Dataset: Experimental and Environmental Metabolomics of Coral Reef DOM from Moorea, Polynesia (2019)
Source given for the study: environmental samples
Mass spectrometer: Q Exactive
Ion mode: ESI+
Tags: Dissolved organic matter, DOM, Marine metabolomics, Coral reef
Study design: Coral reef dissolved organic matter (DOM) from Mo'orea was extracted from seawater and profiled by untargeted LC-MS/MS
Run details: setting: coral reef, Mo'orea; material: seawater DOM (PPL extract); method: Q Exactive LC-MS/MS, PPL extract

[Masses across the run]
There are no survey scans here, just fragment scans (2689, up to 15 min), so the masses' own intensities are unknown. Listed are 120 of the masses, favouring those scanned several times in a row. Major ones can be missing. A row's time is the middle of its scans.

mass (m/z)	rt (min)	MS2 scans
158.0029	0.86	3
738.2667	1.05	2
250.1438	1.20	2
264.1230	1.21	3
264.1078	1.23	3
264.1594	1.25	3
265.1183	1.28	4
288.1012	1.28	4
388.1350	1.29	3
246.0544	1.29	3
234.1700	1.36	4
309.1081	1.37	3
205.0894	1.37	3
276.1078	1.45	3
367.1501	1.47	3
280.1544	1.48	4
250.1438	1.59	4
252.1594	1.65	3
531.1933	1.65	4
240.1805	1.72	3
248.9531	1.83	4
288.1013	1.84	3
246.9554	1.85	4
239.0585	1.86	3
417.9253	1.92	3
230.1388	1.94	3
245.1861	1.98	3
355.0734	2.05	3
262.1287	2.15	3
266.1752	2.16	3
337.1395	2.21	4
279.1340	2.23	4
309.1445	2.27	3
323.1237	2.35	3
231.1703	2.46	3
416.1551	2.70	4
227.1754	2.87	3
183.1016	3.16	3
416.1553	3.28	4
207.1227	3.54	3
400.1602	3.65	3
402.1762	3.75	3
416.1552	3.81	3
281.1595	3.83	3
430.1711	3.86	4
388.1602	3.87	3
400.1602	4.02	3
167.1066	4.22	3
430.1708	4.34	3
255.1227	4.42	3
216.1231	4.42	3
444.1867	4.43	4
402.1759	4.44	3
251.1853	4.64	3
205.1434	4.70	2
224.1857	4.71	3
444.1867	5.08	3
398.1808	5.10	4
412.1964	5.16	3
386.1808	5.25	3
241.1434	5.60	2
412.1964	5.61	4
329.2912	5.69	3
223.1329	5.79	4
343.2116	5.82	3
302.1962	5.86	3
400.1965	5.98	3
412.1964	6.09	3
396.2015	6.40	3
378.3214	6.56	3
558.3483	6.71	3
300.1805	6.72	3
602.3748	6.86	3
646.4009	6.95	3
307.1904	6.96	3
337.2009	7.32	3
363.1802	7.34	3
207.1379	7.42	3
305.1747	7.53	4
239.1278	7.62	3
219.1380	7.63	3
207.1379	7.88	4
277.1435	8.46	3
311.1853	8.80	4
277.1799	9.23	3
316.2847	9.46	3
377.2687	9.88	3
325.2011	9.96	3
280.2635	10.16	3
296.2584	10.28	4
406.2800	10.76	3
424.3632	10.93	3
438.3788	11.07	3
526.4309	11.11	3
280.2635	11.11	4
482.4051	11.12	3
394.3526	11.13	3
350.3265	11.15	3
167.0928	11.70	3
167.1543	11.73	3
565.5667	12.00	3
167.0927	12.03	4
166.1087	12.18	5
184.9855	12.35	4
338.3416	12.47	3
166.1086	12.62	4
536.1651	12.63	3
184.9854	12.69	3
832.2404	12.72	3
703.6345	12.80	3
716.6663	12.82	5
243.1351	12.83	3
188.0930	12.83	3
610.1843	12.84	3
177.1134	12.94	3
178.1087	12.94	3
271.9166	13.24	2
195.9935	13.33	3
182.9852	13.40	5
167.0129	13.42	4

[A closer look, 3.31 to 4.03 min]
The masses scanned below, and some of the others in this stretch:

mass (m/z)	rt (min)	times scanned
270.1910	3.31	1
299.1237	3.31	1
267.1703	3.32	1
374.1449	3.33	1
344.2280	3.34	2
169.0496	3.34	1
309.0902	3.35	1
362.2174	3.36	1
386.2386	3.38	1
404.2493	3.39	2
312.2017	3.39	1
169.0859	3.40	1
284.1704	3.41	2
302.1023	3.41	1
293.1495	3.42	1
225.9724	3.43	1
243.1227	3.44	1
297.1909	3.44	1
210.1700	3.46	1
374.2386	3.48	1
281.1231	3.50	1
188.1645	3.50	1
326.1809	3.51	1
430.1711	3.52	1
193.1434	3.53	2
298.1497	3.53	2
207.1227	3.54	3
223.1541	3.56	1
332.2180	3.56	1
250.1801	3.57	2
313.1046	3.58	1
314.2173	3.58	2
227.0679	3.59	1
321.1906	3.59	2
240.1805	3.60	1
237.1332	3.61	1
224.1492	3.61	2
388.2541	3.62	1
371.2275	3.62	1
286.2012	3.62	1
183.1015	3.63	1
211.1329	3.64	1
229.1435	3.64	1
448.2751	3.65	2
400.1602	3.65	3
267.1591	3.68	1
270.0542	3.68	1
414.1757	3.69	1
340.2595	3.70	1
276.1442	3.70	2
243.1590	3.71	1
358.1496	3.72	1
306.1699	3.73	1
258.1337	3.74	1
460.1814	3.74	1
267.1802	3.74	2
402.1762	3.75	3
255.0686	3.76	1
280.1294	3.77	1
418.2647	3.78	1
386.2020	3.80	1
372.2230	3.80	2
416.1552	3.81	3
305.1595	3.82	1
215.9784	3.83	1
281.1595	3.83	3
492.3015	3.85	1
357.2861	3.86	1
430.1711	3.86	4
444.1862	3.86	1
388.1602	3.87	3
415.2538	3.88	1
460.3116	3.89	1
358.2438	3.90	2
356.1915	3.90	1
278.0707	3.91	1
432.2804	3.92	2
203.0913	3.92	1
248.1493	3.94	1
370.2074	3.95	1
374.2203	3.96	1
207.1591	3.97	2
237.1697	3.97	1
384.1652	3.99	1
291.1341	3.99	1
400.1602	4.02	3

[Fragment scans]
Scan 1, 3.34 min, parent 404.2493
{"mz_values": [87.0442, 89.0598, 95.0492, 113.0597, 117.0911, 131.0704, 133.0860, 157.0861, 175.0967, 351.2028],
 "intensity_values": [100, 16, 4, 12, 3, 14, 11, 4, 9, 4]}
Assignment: Composition C16H38NO10+; not identified further. This ion alone may not settle the call. (p = 0.94).
Fragment ions: 87.0442 C4H7O2+ | 89.0598 C4H9O2+ | 113.0597 C6H9O2+ | 131.0704 C6H11O3+ | 133.0860 C6H13O3+ | 175.0967 C8H15O4+

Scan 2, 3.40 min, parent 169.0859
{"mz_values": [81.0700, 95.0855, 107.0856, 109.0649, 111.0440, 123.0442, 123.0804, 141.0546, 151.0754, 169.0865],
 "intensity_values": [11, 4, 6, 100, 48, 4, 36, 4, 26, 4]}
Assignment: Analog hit: 3-hydroxy-4,6-nonadienoic acid | CCC=CC=CC(O)CC(=O)O | [M+H-H2O]+ | delta +15.9949 | +O. Ion formula C9H13O3+. Treat the relationship as a lead only.
Fragment ions: 81.0700 C6H9+ loss of C3H4O3 | 107.0856 C8H11+ loss of CH2O3 | 109.0649 C7H9O+ loss of C2H4O2 | 111.0440 C6H7O2+ loss of C3H6O | 123.0442 C7H7O2+ loss of C2H6O | 123.0804 C8H11O+ loss of CH2O2 | 151.0754 C9H11O2+ loss of H2O | 169.0865 C9H13O3+ (precursor)

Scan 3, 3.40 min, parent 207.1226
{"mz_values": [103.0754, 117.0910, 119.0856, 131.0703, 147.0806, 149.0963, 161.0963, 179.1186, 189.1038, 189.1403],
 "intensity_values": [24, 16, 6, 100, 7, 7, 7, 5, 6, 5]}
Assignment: Tentative composition C9H19O5+. (p = 0.79).
Ranked candidates for C9H18O5 [M+H]+: 2-(2-hydroxypropoxy)propyl 2-hydroxypropanoate, CC(O)COC(C)COC(=O)C(C)O, p=0.13 | CC(O)COCC(C)OC(=O)C(C)O (in silico), p=0.05 | something else, p=0.82
Fragment ions: 103.0754 C5H11O2+ loss of C4H8O3 | 117.0910 C6H13O2+ loss of C3H6O3 | 131.0703 C6H11O3+ loss of C3H8O2

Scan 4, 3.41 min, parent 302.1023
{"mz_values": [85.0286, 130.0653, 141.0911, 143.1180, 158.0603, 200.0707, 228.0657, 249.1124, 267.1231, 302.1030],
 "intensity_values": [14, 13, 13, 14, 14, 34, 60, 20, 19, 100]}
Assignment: Tentative composition C16H16NO5+. (p = 0.64).
Fragment ions: 85.0286 C4H5O2+ | 130.0653 C9H8N+ loss of C7H8O5 | 158.0603 C10H8NO+ loss of C6H8O4 | 200.0707 C12H10NO2+ loss of C4H6O3 | 228.0657 C13H10NO3+ loss of C3H6O2 | 302.1030 C16H16NO5+ (precursor)

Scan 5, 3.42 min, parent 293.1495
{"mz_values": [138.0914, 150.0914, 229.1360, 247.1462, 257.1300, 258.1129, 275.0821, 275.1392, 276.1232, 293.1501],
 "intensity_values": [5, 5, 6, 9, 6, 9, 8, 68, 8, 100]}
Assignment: Composition C15H21N2O4+; not identified further. (p = 1.00).
Fragment ions: 138.0914 C8H12NO+ loss of C7H9NO3 | 150.0914 C9H12NO+ loss of C6H9NO3 | 258.1129 C15H16NO3+ loss of H2O + NH3 | 275.1392 C15H19N2O3+ loss of H2O | 276.1232 C15H18NO4+ loss of NH3 | 293.1501 C15H21N2O4+ (precursor)

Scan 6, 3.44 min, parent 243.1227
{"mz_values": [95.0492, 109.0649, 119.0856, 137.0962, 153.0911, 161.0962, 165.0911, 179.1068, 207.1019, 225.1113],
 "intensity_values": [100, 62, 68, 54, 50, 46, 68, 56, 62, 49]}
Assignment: Precursor loses H2O to 225.1113, 2 H2O to 207.1019, CH2O2 + H2O to 179.1068. Small ions: 165.0911 C10H13O2+, 153.0911 C9H13O2+, 137.0962 C9H13O+, 119.0856 C9H11+, 109.0649 C7H9O+, 95.0492 C6H7O+. Formula: undetermined. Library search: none.

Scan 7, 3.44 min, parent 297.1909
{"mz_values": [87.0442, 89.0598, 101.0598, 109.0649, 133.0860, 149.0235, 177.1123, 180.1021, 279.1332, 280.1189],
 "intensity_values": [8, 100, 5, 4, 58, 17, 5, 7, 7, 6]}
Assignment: Ion C13H29O7+, likely [M+H]+ of C13H28O7; structure open. (p = 0.96).
Fragment ions: 87.0442 C4H7O2+ | 89.0598 C4H9O2+ | 101.0598 C5H9O2+ | 133.0860 C6H13O3+ loss of C7H16O4 | 177.1123 C8H17O4+ loss of C5H12O3

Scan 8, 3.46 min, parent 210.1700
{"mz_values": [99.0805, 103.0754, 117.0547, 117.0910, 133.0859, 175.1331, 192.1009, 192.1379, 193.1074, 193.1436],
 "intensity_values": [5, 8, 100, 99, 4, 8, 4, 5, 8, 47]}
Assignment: Ion C9H24NO4+, likely [M+NH4]+ of C9H20O4; structure open. (p = 0.95).
Fragment ions: 99.0805 C6H11O+ | 103.0754 C5H11O2+ | 117.0910 C6H13O2+ | 175.1331 C9H19O3+ loss of H2O + NH3 | 193.1436 C9H21O4+ loss of NH3

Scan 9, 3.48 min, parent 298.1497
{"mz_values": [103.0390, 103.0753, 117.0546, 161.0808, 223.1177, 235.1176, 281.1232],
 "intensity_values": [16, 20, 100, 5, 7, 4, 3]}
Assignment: Composition C11H24NO8+; not identified further. (p = 1.00). Likely class: Carboxylic acids and derivatives.
Fragment ions: 103.0390 C4H7O3+ loss of C7H17NO5 | 103.0753 C5H11O2+ loss of C6H13NO6 | 117.0546 C5H9O3+ loss of C6H15NO5 | 161.0808 C7H13O4+ loss of C4H11NO4 | 223.1177 C9H19O6+ loss of C2H5NO2

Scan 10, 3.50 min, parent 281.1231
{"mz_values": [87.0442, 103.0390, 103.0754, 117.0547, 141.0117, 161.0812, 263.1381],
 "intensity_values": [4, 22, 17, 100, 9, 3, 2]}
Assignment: [M+H]+ of C11H20O8; best candidate, uncertain: COC(=O)COCCOCCOCCOCC(=O)O. (p = 0.51).
Ranked candidates for C11H20O8 [M+H]+: COC(=O)COCCOCCOCCOCC(=O)O, p=0.51 | something else, p=0.49
Fragment ions: 103.0390 C4H7O3+ loss of C7H14O5 | 103.0754 C5H11O2+ loss of C6H10O6 | 117.0547 C5H9O3+ loss of C6H12O5

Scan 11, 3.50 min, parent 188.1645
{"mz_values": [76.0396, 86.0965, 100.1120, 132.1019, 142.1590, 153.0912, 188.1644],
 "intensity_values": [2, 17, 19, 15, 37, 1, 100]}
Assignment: Ion C10H22NO2+, likely [M+H]+ of C10H21NO2; structure open. (p = 0.99).
Ranked candidates for C10H21NO2 [M+H]+: 2-(dibutylamino)acetic acid, CCCCN(CCCC)CC(=O)O, p=0.36 | something else, p=0.64
Fragment ions: 76.0396 C2H6NO2+ loss of C8H16 | 86.0965 C5H12N+ loss of C5H10O2 | 100.1120 C6H14N+ loss of C4H8O2 | 132.1019 C6H14NO2+ loss of C4H8 | 142.1590 C9H20N+ loss of CH2O2 | 188.1644 C10H22NO2+ (precursor)

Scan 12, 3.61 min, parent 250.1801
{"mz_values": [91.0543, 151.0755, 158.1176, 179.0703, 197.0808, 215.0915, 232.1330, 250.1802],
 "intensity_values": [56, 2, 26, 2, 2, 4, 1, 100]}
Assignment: Ion C15H24NO2+, likely [M]+ of C15H24NO2; structure open. (p = 0.90).
Ranked candidates: C[N+](C)(CCCCCC(=O)O)Cc1ccccc1 as [M]+ (in silico), p=0.21 | 8-(benzylamino)octanoic acid, O=C(O)CCCCCCCNCc1ccccc1 as [M+H]+, p=0.03 | something else, p=0.76
Fragment ions: 91.0543 C7H7+ loss of C8H17NO2 | 158.1176 C8H16NO2+ loss of C7H8 | 250.1802 C15H24NO2+ (precursor)

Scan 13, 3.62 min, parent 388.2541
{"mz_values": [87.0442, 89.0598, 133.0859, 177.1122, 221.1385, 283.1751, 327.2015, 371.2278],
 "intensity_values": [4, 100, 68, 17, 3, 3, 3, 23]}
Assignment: [M+NH4]+ of C16H34O9: Octaethylene glycol, OCCOCCOCCOCCOCCOCCOCCOCCO. (p = 0.91). Likely class: Organooxygen compounds.
Ranked candidates for C16H34O9 [M+NH4]+: Octaethylene glycol, OCCOCCOCCOCCOCCOCCOCCOCCO, p=0.91 | something else, p=0.09
Fragment ions: 87.0442 C4H7O2+ | 89.0598 C4H9O2+ | 133.0859 C6H13O3+ | 177.1122 C8H17O4+ | 371.2278 C16H35O9+ loss of NH3

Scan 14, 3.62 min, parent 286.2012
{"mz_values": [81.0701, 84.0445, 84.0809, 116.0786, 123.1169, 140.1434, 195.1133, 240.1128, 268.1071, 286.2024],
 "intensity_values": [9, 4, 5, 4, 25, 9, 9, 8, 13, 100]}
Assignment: Tentative composition C15H28NO4+. (p = 0.81).
Fragment ions: 81.0701 C6H9+ | 84.0445 C4H6NO+ | 84.0809 C5H10N+ | 123.1169 C9H15+ loss of C6H13NO4 | 140.1434 C9H18N+ loss of C6H10O4 | 286.2024 C15H28NO4+ (precursor)

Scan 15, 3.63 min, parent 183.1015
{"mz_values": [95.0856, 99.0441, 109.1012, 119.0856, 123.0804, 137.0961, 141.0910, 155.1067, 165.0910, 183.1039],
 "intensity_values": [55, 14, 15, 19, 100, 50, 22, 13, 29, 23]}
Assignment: Composition C10H15O3+; not identified further. (p = 1.00).
Fragment ions: 95.0856 C7H11+ loss of C3H4O3 | 99.0441 C5H7O2+ loss of C5H8O | 109.1012 C8H13+ loss of C2H2O3 | 119.0856 C9H11+ loss of CH2O2 + H2O | 123.0804 C8H11O+ loss of C2H4O2 | 137.0961 C9H13O+ loss of CH2O2 | 141.0910 C8H13O2+ loss of C2H2O | 155.1067 C9H15O2+ loss of CO | 165.0910 C10H13O2+ loss of H2O

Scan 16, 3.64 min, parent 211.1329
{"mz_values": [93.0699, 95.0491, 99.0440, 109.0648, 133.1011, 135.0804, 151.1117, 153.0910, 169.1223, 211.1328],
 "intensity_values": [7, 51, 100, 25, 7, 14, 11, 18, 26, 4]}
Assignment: Composition C12H19O3+; not identified further. (p = 1.00).
Fragment ions: 93.0699 C7H9+ loss of C5H10O3 | 95.0491 C6H7O+ loss of C6H12O2 | 99.0440 C5H7O2+ loss of C7H12O | 109.0648 C7H9O+ loss of C5H10O2 | 133.1011 C10H13+ loss of C2H6O3 | 135.0804 C9H11O+ loss of C3H8O2 | 151.1117 C10H15O+ loss of C2H4O2 | 153.0910 C9H13O2+ loss of C3H6O | 169.1223 C10H17O2+ loss of C2H2O | 211.1328 C12H19O3+ (precursor)

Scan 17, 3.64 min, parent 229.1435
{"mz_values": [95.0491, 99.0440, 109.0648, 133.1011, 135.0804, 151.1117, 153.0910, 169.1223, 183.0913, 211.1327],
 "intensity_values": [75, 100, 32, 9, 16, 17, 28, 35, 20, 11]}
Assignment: Ion C12H21O4+, likely [M+H]+ of C12H20O4; structure open. (p = 0.96).
Fragment ions: 95.0491 C6H7O+ loss of C6H14O3 | 99.0440 C5H7O2+ loss of C7H14O2 | 109.0648 C7H9O+ loss of C5H12O3 | 133.1011 C10H13+ | 135.0804 C9H11O+ | 151.1117 C10H15O+ loss of C2H6O3 | 153.0910 C9H13O2+ loss of C3H8O2 | 169.1223 C10H17O2+ loss of C2H4O2 | 211.1327 C12H19O3+ loss of H2O

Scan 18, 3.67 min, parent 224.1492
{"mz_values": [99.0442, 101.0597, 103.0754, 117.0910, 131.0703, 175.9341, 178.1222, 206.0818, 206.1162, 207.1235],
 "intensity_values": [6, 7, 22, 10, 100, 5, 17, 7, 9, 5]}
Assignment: Ion C9H22NO5+, likely [M+NH4]+ of C9H18O5; structure open. (p = 0.94).
Ranked candidates for C9H18O5 [M+NH4]+: CC(O)COC(C)COC(C)C(=O)O (in silico), p=0.10 | something else, p=0.90
Fragment ions: 99.0442 C5H7O2+ | 101.0597 C5H9O2+ | 103.0754 C5H11O2+ loss of C4H11NO3 | 117.0910 C6H13O2+ loss of C3H9NO3 | 131.0703 C6H11O3+ | 207.1235 C9H19O5+ loss of NH3

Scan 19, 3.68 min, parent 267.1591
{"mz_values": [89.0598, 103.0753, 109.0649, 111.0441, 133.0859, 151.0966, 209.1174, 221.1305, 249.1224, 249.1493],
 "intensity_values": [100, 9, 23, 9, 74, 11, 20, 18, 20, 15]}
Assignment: Composition C15H23O4+; not identified further. (p = 0.99).
Fragment ions: 103.0753 C5H11O2+ loss of C10H12O2 | 109.0649 C7H9O+ loss of C8H14O3 | 111.0441 C6H7O2+ loss of C9H16O2 | 151.0966 C6H15O4+ loss of C9H8 | 209.1174 C12H17O3+ loss of C3H6O | 249.1493 C15H21O3+ loss of H2O

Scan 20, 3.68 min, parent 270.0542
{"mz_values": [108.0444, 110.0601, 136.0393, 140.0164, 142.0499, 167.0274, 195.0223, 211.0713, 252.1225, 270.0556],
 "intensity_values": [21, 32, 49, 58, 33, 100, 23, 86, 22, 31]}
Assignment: Ion C10H12N3O4S+, likely [M+H]+ of C10H11N3O4S; structure open. (p = 0.72). Likely class: Carboxylic acids and derivatives.
Fragment ions: 108.0444 C6H6NO+ loss of C4H6N2O3S | 110.0601 C6H8NO+ loss of C4H4N2O3S | 136.0393 C7H6NO2+ loss of C3H6N2O2S | 140.0164 C6H6NOS+ loss of C4H6N2O3 | 142.0499 C6H8NO3+ loss of C4H4N2OS | 167.0274 C7H7N2OS+ loss of C3H5NO3 | 195.0223 C8H7N2O2S+ loss of C2H5NO2 | 211.0713 C9H11N2O4+ loss of CHNS | 270.0556 C10H12N3O4S+ (precursor)

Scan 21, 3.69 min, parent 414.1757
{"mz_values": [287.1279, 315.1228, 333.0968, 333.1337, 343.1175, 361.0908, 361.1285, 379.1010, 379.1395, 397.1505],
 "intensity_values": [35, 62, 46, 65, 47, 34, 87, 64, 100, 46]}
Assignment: Ion C19H28NO9+, likely [M+NH4]+ of C19H24O9; structure open. (p = 0.98).
Fragment ions: 287.1279 C17H19O4+ | 315.1228 C18H19O5+ | 333.0968 C17H17O7+ | 333.1337 C18H21O6+ | 343.1175 C19H19O6+ | 361.1285 C19H21O7+ loss of 2 H2O + NH3 | 379.1395 C19H23O8+ loss of H2O + NH3 | 397.1505 C19H25O9+ loss of NH3

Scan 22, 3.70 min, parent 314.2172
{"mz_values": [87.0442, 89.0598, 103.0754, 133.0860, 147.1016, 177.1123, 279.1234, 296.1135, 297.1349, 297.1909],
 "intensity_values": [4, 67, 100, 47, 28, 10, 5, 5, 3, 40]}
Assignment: Ion C13H32NO7+, likely [M+NH4]+ of C13H28O7; structure open. (p = 1.00).
Ranked candidates for C13H28O7 [M+NH4]+: hexaethylene glycol monomethyl ether, COCCOCCOCCOCCOCCOCCO, p=0.46 | something else, p=0.54
Fragment ions: 87.0442 C4H7O2+ | 89.0598 C4H9O2+ | 103.0754 C5H11O2+ | 133.0860 C6H13O3+ | 147.1016 C7H15O3+ | 297.1909 C13H29O7+ loss of NH3

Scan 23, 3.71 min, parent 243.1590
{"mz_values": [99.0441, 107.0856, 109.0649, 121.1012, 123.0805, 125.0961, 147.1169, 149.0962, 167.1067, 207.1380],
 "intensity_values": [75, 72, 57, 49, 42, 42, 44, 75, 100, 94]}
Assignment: Ion C13H23O4+, likely [M+H]+ of C13H22O4; structure open. (p = 0.85).
Fragment ions: 99.0441 C5H7O2+ loss of C8H16O2 | 107.0856 C8H11+ loss of C5H12O4 | 109.0649 C7H9O+ loss of C6H14O3 | 123.0805 C8H11O+ loss of C5H12O3 | 125.0961 C8H13O+ loss of C5H10O3 | 147.1169 C11H15+ | 149.0962 C10H13O+ | 167.1067 C10H15O2+ loss of C3H8O2 | 207.1380 C13H19O2+ loss of 2 H2O

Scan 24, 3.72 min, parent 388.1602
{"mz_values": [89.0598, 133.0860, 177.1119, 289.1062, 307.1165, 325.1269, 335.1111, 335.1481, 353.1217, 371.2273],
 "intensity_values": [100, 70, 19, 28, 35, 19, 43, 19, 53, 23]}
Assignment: Ion C17H26NO9+, likely [M+NH4]+ of C17H22O9; structure open. (p = 0.99).
Fragment ions: 89.0598 C4H9O2+ | 133.0860 C6H13O3+ | 177.1119 C8H17O4+ | 289.1062 C16H17O5+

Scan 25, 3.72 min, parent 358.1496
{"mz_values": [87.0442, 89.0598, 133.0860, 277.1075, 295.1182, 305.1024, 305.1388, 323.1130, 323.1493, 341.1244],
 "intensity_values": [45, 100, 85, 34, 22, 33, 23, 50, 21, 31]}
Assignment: Composition C16H24NO8+; not identified further. (p = 1.00).
Fragment ions: 87.0442 C4H7O2+ | 89.0598 C4H9O2+ | 133.0860 C6H13O3+ | 277.1075 C15H17O5+ | 295.1182 C15H19O6+ loss of CH5NO2 | 305.1024 C16H17O6+ loss of 2 H2O + NH3 | 323.1130 C16H19O7+ loss of H2O + NH3

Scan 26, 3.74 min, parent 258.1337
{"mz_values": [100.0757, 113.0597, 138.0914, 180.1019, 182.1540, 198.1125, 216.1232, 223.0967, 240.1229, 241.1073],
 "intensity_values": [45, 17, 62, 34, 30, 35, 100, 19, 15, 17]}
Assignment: Composition C12H20NO5+; not identified further. (p = 0.97).
Fragment ions: 100.0757 C5H10NO+ loss of C7H10O4 | 113.0597 C6H9O2+ loss of C6H11NO3 | 138.0914 C8H12NO+ loss of C4H8O4 | 180.1019 C10H14NO2+ loss of C2H6O3 | 198.1125 C10H16NO3+ loss of C2H4O2 | 216.1232 C10H18NO4+ loss of C2H2O | 223.0967 C12H15O4+ loss of H2O + NH3 | 240.1229 C12H18NO4+ loss of H2O | 241.1073 C12H17O5+ loss of NH3

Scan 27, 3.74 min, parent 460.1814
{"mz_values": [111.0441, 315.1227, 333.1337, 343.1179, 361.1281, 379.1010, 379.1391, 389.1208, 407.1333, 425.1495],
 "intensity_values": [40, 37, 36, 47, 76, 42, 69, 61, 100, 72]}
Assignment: Composition C20H30NO11+; not identified further. (p = 0.99).
Fragment ions: 111.0441 C6H7O2+ | 315.1227 C18H19O5+ | 333.1337 C18H21O6+ | 343.1179 C19H19O6+ | 361.1281 C19H21O7+ | 379.1391 C19H23O8+ | 407.1333 C20H23O9+ loss of 2 H2O + NH3

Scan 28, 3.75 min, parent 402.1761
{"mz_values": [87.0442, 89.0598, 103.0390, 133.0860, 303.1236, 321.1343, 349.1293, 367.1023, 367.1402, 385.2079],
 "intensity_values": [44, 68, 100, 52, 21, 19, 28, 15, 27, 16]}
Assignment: Tentative composition C18H28NO9+. (p = 0.60).
Fragment ions: 87.0442 C4H7O2+ | 89.0598 C4H9O2+ | 103.0390 C4H7O3+ | 133.0860 C6H13O3+ | 303.1236 C17H19O5+ | 321.1343 C17H21O6+ | 349.1293 C18H21O7+ loss of 2 H2O + NH3

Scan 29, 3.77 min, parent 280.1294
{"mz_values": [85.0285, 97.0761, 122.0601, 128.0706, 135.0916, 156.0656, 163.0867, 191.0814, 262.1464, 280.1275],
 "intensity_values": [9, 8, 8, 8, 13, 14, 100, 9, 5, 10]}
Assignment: Tentative composition C13H18N3O4+. (p = 0.51).
Fragment ions: 85.0285 C4H5O2+ loss of C9H13N3O2 | 97.0761 C5H9N2+ loss of C8H9NO4 | 122.0601 C7H8NO+ loss of C6H10N2O3 | 128.0706 C6H10NO2+ loss of C7H8N2O2 | 135.0916 C8H11N2+ loss of C5H7NO4 | 156.0656 C7H10NO3+ loss of C6H8N2O | 163.0867 C9H11N2O+ loss of C4H7NO3 | 191.0814 C10H11N2O2+ loss of C3H7NO2 | 280.1275 C13H18N3O4+ (precursor)

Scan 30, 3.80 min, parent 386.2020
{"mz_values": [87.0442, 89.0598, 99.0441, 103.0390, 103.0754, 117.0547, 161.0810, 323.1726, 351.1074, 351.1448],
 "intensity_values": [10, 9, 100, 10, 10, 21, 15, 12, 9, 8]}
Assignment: Ion C15H32NO10+, likely [M+NH4]+ of C15H28O10; structure open. (p = 0.93).
Fragment ions: 87.0442 C4H7O2+ | 89.0598 C4H9O2+ | 99.0441 C5H7O2+ | 103.0390 C4H7O3+ | 103.0754 C5H11O2+ | 117.0547 C5H9O3+ | 161.0810 C7H13O4+

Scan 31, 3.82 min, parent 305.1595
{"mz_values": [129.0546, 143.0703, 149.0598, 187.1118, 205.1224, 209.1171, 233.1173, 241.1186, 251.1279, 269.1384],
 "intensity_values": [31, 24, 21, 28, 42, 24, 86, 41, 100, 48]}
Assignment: Ion C14H25O7+, likely [M+H]+ of C14H24O7; structure open. (p = 0.99).
Fragment ions: 129.0546 C6H9O3+ loss of C8H16O4 | 143.0703 C7H11O3+ loss of C7H14O4 | 149.0598 C9H9O2+ | 187.1118 C13H15O+ | 205.1224 C13H17O2+ | 209.1171 C12H17O3+ | 233.1173 C14H17O3+ | 251.1279 C14H19O4+ loss of 3 H2O | 269.1384 C14H21O5+ loss of 2 H2O

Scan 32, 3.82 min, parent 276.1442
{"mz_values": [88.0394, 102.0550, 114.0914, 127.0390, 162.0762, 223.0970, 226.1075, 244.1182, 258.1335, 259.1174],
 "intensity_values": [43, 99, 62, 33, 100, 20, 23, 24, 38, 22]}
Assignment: Ion C12H22NO6+, likely [M+H]+ of C12H21NO6; structure open. (p = 0.93). Likely class: Carboxylic acids and derivatives.
Fragment ions: 88.0394 C3H6NO2+ loss of C9H16O4 | 102.0550 C4H8NO2+ loss of C8H14O4 | 114.0914 C6H12NO+ loss of C6H10O5 | 127.0390 C6H7O3+ loss of C6H15NO3 | 162.0762 C6H12NO4+ loss of C6H10O2 | 223.0970 C12H15O4+ loss of 2 H2O + NH3 | 226.1075 C11H16NO4+ | 244.1182 C11H18NO5+ loss of CH4O | 258.1335 C12H20NO5+ loss of H2O | 259.1174 C12H19O6+ loss of NH3

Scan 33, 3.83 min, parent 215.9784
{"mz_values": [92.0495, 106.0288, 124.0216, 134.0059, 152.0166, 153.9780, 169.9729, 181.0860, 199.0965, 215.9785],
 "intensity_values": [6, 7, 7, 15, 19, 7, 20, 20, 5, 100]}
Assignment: Composition C7H6NO3S2+; not identified further. (p = 0.99).
Fragment ions: 92.0495 C6H6N+ loss of CO3S2 | 106.0288 C6H4NO+ loss of CH2O2S2 | 124.0216 C6H6NS+ loss of CO3S | 134.0059 C7H4NS+ loss of H2O3S | 152.0166 C7H6NOS+ loss of O2S | 153.9780 C6H4NS2+ loss of CH2O3 | 169.9729 C6H4NOS2+ loss of CH2O2 | 215.9785 C7H6NO3S2+ (precursor)

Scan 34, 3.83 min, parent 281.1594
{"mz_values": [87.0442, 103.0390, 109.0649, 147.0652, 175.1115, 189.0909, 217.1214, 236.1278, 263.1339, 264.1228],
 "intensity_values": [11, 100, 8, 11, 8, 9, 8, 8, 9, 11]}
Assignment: Ion C12H25O7+, likely [M+H]+ of C12H24O7; structure open. (p = 0.91). Likely class: Carboxylic acids and derivatives.
Fragment ions: 87.0442 C4H7O2+ loss of C8H18O5 | 103.0390 C4H7O3+ loss of C8H18O4 | 109.0649 C7H9O+ | 147.0652 C6H11O4+ loss of C6H14O3

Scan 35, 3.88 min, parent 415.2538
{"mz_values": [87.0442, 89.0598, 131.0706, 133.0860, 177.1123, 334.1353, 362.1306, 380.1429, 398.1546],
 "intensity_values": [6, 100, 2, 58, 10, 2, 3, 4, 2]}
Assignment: Likely Nonaethylene glycol, OCCOCCOCCOCCOCCOCCOCCOCCOCCO (C18H38O10, [M+H]+). (p = 0.90).
Ranked candidates for C18H38O10 [M+H]+: Nonaethylene glycol, OCCOCCOCCOCCOCCOCCOCCOCCOCCO, p=0.90 | something else, p=0.10
Fragment ions: 87.0442 C4H7O2+ | 89.0598 C4H9O2+ | 133.0860 C6H13O3+ | 177.1123 C8H17O4+

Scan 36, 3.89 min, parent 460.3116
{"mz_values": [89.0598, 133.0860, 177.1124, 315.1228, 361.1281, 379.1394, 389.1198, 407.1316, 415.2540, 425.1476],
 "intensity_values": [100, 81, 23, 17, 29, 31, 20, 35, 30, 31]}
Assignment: Ion C20H46NO10+, likely [M+NH4]+ of C20H42O10; structure open.

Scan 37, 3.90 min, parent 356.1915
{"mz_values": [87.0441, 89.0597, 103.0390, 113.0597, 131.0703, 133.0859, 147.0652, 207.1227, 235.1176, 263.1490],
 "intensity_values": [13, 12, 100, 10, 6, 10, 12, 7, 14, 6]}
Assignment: Ion C14H30NO9+, likely [M+NH4]+ of C14H26O9; structure open. (p = 0.97).
Fragment ions: 87.0441 C4H7O2+ | 89.0597 C4H9O2+ | 103.0390 C4H7O3+ | 113.0597 C6H9O2+ | 131.0703 C6H11O3+ | 133.0859 C6H13O3+ | 147.0652 C6H11O4+ | 207.1227 C9H19O5+ loss of C5H11NO4 | 235.1176 C10H19O6+ loss of C4H11NO3 | 263.1490 C12H23O6+ loss of C2H7NO3

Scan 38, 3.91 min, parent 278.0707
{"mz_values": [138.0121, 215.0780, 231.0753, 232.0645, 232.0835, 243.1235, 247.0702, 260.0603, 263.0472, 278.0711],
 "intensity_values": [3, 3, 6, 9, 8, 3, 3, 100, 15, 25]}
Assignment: Tentative composition C11H12N5O2S+. (p = 0.63).
Fragment ions: 232.0645 C10H10N5S+ loss of CH2O2 | 232.0835 C10H10N5O2+ loss of CH2S | 260.0603 C11H10N5OS+ loss of H2O | 263.0472 C10H9N5O2S+• | 278.0711 C11H12N5O2S+ (precursor)

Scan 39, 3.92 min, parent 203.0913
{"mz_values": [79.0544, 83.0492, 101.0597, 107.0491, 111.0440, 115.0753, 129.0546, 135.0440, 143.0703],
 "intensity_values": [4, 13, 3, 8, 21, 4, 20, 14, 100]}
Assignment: Ion C9H15O5+, likely [M+H]+ of C9H14O5; structure open. (p = 0.84).
Ranked candidates for C9H14O5 [M+H]+: 2-[5-(2-methoxy-2-oxoethyl)oxolan-2-yl]acetic acid, COC(=O)CC1CCC(CC(=O)O)O1 (in silico), p=0.08 | 5-(3-methoxy-3-oxopropyl)oxolane-2-carboxylic acid, COC(=O)CCC1CCC(C(=O)O)O1, p=0.04 | something else, p=0.88
Fragment ions: 83.0492 C5H7O+ loss of C4H8O4 | 107.0491 C7H7O+ | 111.0440 C6H7O2+ loss of C3H8O3 | 115.0753 C6H11O2+ loss of C3H4O3 | 129.0546 C6H9O3+ loss of C3H6O2 | 135.0440 C8H7O2+ | 143.0703 C7H11O3+ loss of C2H4O2

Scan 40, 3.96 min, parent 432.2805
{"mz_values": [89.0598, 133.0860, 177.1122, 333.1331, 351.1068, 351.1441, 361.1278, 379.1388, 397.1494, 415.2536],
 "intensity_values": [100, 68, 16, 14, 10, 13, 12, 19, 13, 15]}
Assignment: Comes out with scan 35, and together they fit one molecule, C18H38O10, as [M+H]+ there and [M+NH4]+ here. Likely Nonaethylene glycol, OCCOCCOCCOCCOCCOCCOCCOCCOCCO or a close isomer (C18H38O10, [M+NH4]+). (p = 0.83). Likely class: Organooxygen compounds.
Ranked candidates for C18H38O10 [M+NH4]+: Nonaethylene glycol, OCCOCCOCCOCCOCCOCCOCCOCCOCCO, p=0.46 | something else, p=0.54
Fragment ions: 89.0598 C4H9O2+ | 133.0860 C6H13O3+ | 177.1122 C8H17O4+ | 415.2536 C18H39O10+ loss of NH3

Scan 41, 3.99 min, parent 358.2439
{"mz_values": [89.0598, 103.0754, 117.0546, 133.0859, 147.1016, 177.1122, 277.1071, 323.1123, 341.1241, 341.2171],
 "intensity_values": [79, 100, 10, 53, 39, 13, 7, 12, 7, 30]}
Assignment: Tentatively COCCOCCOCCOCCOCCOCCOCCO or a related isomer (C15H32O8, [M+NH4]+). (p = 0.51). Likely class: Organooxygen compounds.
Ranked candidates for C15H32O8 [M+NH4]+: COCCOCCOCCOCCOCCOCCOCCO, p=0.40 | something else, p=0.60
Fragment ions: 89.0598 C4H9O2+ | 103.0754 C5H11O2+ | 117.0546 C5H9O3+ | 133.0859 C6H13O3+ | 147.1016 C7H15O3+ | 177.1122 C8H17O4+ | 341.2171 C15H33O8+ loss of NH3

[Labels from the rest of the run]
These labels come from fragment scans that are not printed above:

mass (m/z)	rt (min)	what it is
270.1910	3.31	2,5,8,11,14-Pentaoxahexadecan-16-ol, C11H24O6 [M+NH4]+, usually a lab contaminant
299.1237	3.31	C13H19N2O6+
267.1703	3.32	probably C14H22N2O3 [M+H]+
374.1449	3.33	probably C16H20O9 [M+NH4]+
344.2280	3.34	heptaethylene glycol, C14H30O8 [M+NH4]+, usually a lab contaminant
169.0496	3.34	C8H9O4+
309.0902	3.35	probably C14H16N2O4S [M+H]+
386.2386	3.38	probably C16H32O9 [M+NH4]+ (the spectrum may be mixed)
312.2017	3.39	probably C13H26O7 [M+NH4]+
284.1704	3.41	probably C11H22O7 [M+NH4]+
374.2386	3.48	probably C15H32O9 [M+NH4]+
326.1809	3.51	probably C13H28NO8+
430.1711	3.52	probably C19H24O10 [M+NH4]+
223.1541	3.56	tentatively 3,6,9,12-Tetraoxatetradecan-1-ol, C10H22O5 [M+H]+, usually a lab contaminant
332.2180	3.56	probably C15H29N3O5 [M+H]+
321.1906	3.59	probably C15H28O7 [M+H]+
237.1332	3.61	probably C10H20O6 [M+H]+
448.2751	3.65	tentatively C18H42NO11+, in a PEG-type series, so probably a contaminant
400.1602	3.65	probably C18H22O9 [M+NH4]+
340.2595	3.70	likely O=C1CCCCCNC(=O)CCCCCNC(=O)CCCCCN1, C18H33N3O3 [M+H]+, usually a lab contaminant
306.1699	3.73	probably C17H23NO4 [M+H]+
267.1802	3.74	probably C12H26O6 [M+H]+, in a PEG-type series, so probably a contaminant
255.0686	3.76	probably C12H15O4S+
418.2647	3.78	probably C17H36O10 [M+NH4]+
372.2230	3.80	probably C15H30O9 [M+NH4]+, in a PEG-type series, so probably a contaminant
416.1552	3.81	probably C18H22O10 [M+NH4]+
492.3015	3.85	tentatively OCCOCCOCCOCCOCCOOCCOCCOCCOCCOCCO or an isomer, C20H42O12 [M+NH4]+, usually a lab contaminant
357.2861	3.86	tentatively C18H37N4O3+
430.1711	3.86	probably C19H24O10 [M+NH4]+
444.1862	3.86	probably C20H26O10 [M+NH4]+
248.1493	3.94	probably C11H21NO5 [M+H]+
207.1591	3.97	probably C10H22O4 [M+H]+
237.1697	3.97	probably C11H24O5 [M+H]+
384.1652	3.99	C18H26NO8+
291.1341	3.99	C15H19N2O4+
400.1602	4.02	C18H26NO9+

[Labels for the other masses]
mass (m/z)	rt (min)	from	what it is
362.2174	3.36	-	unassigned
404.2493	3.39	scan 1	probably C16H38NO10+, in a PEG-type series, so probably a contaminant
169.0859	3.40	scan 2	C9H13O3+
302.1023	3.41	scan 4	tentatively C16H16NO5+
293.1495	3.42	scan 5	C15H21N2O4+
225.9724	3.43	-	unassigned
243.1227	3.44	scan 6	unassigned
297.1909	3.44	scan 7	probably C13H28O7 [M+H]+
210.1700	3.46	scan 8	probably C9H20O4 [M+NH4]+
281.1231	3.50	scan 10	tentatively COC(=O)COCCOCCOCCOCC(=O)O, C11H20O8 [M+H]+, usually a lab contaminant
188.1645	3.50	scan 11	probably C10H21NO2 [M+H]+
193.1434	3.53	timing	probably [M+H]+ of the molecule that gives 210.1700 (C9H20O4)
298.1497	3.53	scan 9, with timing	probably [M+NH4]+ of the molecule that gives 281.1231 (tentatively COC(=O)COCCOCCOCCOCC(=O)O), usually a lab contaminant
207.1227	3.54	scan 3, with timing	probably [M+H]+ of the molecule that gives 224.1492 (C9H18O5)
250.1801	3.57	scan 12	probably C15H24NO2 [M]+
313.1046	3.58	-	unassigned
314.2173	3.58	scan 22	probably C13H28O7 [M+NH4]+, in a PEG-type series, so probably a contaminant
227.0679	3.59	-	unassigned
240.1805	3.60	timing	probably [M+NH4]+ of the molecule that gives 223.1541 (tentatively 3,6,9,12-Tetraoxatetradecan-1-ol), usually a lab contaminant
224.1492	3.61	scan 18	probably C9H18O5 [M+NH4]+
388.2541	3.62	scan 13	Octaethylene glycol, C16H34O9 [M+NH4]+, usually a lab contaminant
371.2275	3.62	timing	probably [M+H]+ of the molecule that gives 388.2541 (Octaethylene glycol), usually a lab contaminant
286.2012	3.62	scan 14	tentatively C15H28NO4+
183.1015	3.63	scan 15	C10H15O3+
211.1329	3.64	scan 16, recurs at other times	C12H19O3+ (perhaps background, or a peak's tail)
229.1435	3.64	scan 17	probably C12H20O4 [M+H]+
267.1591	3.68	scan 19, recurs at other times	C15H23O4+ (perhaps background, or a peak's tail)
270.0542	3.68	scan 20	probably C10H11N3O4S [M+H]+
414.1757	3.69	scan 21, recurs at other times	probably C19H24O9 [M+NH4]+ (perhaps background, or a peak's tail)
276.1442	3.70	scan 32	probably C12H21NO6 [M+H]+
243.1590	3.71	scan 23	probably C13H22O4 [M+H]+
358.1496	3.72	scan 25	C16H24NO8+
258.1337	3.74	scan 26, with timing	probably [M+H-H2O]+ of the molecule that gives 276.1442 (C12H21NO6)
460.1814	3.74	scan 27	C20H30NO11+
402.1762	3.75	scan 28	tentatively C18H28NO9+
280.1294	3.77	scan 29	tentatively C13H18N3O4+
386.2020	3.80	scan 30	probably C15H28O10 [M+NH4]+
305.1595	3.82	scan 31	probably C14H24O7 [M+H]+
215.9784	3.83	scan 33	C7H6NO3S2+
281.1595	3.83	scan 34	probably C12H24O7 [M+H]+
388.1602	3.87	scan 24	probably C17H22O9 [M+NH4]+
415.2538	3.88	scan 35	likely Nonaethylene glycol, C18H38O10 [M+H]+, usually a lab contaminant
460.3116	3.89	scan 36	probably C20H42O10 [M+NH4]+
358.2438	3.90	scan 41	tentatively COCCOCCOCCOCCOCCOCCOCCO or an isomer, C15H32O8 [M+NH4]+, usually a lab contaminant
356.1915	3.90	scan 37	probably C14H26O9 [M+NH4]+
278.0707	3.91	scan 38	tentatively C11H12N5O2S+
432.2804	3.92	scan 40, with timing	probably [M+NH4]+ of the molecule that gives 415.2538 (likely Nonaethylene glycol), usually a lab contaminant
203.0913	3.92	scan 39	probably C9H14O5 [M+H]+
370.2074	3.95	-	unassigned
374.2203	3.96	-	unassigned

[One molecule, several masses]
- At 3.46 min, 2 masses probably come from one molecule, C9H20O4: 210.1700 [M+NH4]+ and 193.1434 [M+H]+.
- At 3.50 min, 2 masses probably come from one molecule, tentatively COC(=O)COCCOCCOCCOCC(=O)O (C11H20O8), usually a lab contaminant: 281.1231 [M+H]+ and 298.1497 [M+NH4]+.
- At 3.56 min, 2 masses probably come from one molecule, tentatively 3,6,9,12-Tetraoxatetradecan-1-ol (C10H22O5), usually a lab contaminant: 223.1541 [M+H]+ and 240.1805 [M+NH4]+.
- At 3.61 min, 2 masses probably come from one molecule, C9H18O5: 224.1492 [M+NH4]+ and 207.1227 [M+H]+.
- At 3.62 min, 2 masses probably come from one molecule, Octaethylene glycol (C16H34O9), usually a lab contaminant: 388.2541 [M+NH4]+ and 371.2275 [M+H]+.
- At 3.70 min, 2 masses probably come from one molecule, C12H21NO6: 276.1442 [M+H]+ and 258.1337 [M+H-H2O]+.
- At 3.88 min, 2 masses probably come from one molecule, likely Nonaethylene glycol (C18H38O10), usually a lab contaminant: 415.2538 [M+H]+ and 432.2804 [M+NH4]+.